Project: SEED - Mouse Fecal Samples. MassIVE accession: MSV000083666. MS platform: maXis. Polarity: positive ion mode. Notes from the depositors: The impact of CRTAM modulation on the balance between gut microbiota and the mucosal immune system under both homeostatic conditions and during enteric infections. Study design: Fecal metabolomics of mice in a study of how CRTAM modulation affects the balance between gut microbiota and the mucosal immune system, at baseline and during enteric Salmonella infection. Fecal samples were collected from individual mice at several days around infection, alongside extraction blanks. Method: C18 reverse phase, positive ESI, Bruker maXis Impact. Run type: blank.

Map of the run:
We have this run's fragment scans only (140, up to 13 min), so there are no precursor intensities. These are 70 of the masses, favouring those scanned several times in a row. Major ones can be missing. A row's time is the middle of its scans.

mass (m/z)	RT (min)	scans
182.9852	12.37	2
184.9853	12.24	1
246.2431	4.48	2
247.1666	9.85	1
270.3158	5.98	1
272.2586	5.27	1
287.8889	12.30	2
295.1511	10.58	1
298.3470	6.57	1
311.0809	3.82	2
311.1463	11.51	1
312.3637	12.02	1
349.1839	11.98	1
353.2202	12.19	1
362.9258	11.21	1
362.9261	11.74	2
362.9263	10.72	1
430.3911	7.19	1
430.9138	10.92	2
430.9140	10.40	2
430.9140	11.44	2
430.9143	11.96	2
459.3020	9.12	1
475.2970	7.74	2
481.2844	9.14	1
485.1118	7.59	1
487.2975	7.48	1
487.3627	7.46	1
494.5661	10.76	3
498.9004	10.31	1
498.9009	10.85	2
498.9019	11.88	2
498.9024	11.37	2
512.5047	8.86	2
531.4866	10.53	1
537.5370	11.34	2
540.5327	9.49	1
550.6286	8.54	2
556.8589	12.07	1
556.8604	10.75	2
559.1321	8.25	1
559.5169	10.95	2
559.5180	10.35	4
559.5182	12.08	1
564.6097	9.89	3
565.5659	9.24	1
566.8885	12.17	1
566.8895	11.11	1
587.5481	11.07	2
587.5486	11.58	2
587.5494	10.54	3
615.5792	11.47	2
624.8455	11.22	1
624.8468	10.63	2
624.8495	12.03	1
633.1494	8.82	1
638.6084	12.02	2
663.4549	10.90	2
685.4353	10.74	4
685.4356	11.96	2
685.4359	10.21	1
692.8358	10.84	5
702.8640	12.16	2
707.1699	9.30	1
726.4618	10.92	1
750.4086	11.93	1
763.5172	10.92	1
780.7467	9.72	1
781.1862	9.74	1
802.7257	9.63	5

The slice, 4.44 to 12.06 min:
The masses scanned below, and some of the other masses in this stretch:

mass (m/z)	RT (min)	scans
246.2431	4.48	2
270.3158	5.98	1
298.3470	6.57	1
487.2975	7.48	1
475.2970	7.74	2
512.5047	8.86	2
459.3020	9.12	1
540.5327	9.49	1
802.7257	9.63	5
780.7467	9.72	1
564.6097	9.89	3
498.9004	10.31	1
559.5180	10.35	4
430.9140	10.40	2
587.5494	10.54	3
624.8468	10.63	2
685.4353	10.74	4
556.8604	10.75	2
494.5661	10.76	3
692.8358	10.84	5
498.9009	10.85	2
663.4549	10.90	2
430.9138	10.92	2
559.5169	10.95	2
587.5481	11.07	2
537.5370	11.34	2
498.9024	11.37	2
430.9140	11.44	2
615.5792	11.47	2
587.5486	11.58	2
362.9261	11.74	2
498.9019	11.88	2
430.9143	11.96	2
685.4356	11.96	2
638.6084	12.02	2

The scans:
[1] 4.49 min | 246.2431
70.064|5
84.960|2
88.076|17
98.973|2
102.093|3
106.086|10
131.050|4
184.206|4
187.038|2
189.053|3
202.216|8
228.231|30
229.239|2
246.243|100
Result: Ion formula C14H32NO2+; adduct and structure open. Estimated probability 1.00.
Peaks: m/z 246.243 C14H32NO2+ precursor; m/z 228.231 C14H30NO+; m/z 202.216 C12H28NO+; m/z 184.206 C12H26N+

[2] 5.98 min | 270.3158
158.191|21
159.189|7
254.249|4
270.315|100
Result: Ion formula C18H40N+; adduct and structure open. Estimated probability 0.97. Likely class: Organonitrogen compounds.
Peaks: m/z 270.315 C18H40N+ precursor; m/z 158.191 C10H24N+

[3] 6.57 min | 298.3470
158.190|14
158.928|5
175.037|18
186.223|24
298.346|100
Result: Ion formula probably C20H44N+.

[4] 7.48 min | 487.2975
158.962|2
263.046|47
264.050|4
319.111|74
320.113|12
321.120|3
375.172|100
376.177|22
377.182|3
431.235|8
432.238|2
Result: Tentatively CC(C)(C)c1cc2c(c(C(C)(C)C)c1)OP(=O)(O)Oc1c(cc(C(C)(C)C)cc1C(C)(C)C)C2 (C29H43O4P, [M+H]+). Estimated probability 0.58. Likely class: Organic phosphoric acids and derivatives.
Peaks: m/z 431.235 C25H36O4P+; m/z 375.172 C21H28O4P+; m/z 319.111 C17H20O4P+
Structure candidates for C29H43O4P [M+H]+, most likely first: CC(C)(C)c1cc2c(c(C(C)(C)C)c1)OP(=O)(O)Oc1c(cc(C(C)(C)C)cc1C(C)(C)C)C2 (58%); other (42%)

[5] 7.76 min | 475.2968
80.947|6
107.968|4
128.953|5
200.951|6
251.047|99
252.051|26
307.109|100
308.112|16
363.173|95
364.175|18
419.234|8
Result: C28H44O4P+; most likely C28H43O4P as [M+H]+. No structure assigned. Estimated probability 0.90. Likely class: Organic phosphoric acids and derivatives.
Peaks: m/z 419.234 C24H36O4P+; m/z 363.173 C20H28O4P+; m/z 307.109 C16H20O4P+

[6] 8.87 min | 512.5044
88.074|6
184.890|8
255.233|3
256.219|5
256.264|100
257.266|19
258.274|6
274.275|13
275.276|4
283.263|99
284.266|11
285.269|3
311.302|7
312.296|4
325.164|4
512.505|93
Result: Ion formula C32H66NO3+; adduct and structure open. Estimated probability 0.99.
Peaks: m/z 512.505 C32H66NO3+ precursor; m/z 283.263 C18H35O2+; m/z 274.275 C16H36NO2+; m/z 256.264 C16H34NO+; m/z 88.074 C4H10NO+

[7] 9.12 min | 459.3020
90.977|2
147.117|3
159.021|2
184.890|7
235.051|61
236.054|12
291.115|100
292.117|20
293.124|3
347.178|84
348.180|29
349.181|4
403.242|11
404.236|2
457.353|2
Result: C28H44O3P+; most likely C28H43O3P as [M+H]+. No structure assigned. Estimated probability 0.91. Likely class: Benzene and substituted derivatives.
Peaks: m/z 403.242 C24H36O3P+; m/z 347.178 C20H28O3P+; m/z 291.115 C16H20O3P+
Structure candidates for C28H43O3P [M+H]+, most likely first: bis(2,4-ditert-butylphenyl) hydrogen phosphite, CC(C)(C)c1ccc(OP(O)Oc2ccc(C(C)(C)C)cc2C(C)(C)C)c(C(C)(C)C)c1 (49%); bis(3,5-ditert-butylphenyl) hydrogen phosphite, CC(C)(C)c1cc(OP(O)Oc2cc(C(C)(C)C)cc(C(C)(C)C)c2)cc(C(C)(C)C)c1 (3%); bis(3,4-ditert-butylphenyl) hydrogen phosphite, CC(C)(C)c1ccc(OP(O)Oc2ccc(C(C)(C)C)c(C(C)(C)C)c2)cc1C(C)(C)C (3%); other (45%)

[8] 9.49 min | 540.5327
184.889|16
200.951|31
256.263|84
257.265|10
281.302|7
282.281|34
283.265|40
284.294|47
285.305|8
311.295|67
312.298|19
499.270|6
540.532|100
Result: Ion formula C34H70NO3+; adduct and structure open. Estimated probability 0.99.
Peaks: m/z 540.532 C34H70NO3+ precursor; m/z 311.295 C20H39O2+; m/z 284.294 C18H38NO+; m/z 282.281 C18H36NO+; m/z 256.263 C16H34NO+

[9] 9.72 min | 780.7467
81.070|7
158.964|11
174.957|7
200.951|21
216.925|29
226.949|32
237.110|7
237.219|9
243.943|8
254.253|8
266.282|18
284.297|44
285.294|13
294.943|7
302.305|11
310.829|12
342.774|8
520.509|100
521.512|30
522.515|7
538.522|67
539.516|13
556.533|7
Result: Ion formula probably C49H98NO5+.

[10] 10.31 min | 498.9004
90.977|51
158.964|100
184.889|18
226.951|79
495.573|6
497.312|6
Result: Likely salt cluster ion. Estimated probability 0.96.

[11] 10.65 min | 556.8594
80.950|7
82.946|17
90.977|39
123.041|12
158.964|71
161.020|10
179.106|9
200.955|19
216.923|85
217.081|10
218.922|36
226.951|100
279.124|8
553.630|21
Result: Likely inorganic or metal-containing ion. Estimated probability 0.80.

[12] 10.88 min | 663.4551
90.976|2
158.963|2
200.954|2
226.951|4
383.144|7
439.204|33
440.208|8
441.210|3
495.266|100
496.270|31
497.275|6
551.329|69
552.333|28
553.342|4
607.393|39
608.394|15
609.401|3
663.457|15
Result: Neutral formula C42H63O4P ([M+H]+); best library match Tris(2,4-di-tert-butylphenyl)phosphate, SMILES CC(C)(C)c1ccc(OP(=O)(Oc2ccc(C(C)(C)C)cc2C(C)(C)C)Oc2ccc(C(C)(C)C)cc2C(C)(C)C)c(C(C)(C)C)c1. Compound class: Organic phosphoric acids and derivatives.
Peaks: m/z 663.457 C42H64O4P+ precursor; m/z 609.401 C38H58O4P+; m/z 607.393 C38H56O4P+; m/z 551.329 C34H48O4P+; m/z 495.266 C30H40O4P+; m/z 439.204 C26H32O4P+

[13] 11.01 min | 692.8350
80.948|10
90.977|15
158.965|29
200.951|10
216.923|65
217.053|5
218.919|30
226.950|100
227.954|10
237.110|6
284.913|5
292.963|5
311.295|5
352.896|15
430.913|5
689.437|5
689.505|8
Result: Likely inorganic or metal-containing ion. Estimated probability 0.80.

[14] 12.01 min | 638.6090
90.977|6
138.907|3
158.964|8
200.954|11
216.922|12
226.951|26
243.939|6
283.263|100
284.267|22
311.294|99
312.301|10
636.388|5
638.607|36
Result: Ion formula probably C40H80NO4+. Estimated probability 0.88.
Peaks: m/z 638.607 C40H80NO4+ precursor; m/z 311.294 C20H39O2+; m/z 283.263 C18H35O2+

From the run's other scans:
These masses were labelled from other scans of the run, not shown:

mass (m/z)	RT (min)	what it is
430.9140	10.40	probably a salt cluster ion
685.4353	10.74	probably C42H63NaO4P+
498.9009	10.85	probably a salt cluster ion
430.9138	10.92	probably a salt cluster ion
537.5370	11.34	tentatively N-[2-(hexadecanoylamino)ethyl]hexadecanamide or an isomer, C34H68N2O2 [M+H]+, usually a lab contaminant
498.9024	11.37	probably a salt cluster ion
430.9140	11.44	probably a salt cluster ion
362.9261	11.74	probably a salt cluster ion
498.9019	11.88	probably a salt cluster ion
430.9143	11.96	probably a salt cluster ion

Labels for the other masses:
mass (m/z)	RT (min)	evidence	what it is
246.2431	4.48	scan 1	C14H32NO2+
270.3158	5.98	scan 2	C18H40N+
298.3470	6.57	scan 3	tentatively C20H44N+
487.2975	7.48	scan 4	tentatively CC(C)(C)c1cc2c(c(C(C)(C)C)c1)OP(=O)(O)Oc1c(cc(C(C)(C)C)cc1C(C)(C)C)C2, C29H43O4P [M+H]+, usually a lab contaminant
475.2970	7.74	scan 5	probably C28H43O4P [M+H]+
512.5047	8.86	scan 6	C32H66NO3+
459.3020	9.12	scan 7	probably C28H43O3P [M+H]+
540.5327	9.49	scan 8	C34H70NO3+
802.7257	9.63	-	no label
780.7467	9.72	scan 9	tentatively C49H98NO5+
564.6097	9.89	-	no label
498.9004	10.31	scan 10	probably a salt cluster ion
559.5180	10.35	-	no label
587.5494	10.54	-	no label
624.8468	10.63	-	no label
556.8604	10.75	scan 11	probably an inorganic or metal-containing ion
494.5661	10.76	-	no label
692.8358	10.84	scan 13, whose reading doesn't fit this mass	no label
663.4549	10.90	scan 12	putatively Tris(2,4-di-tert-butylphenyl)phosphate, C42H63O4P [M+H]+, usually a lab contaminant
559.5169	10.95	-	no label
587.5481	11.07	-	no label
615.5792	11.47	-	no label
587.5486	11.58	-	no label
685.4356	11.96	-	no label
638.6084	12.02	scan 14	tentatively C40H80NO4+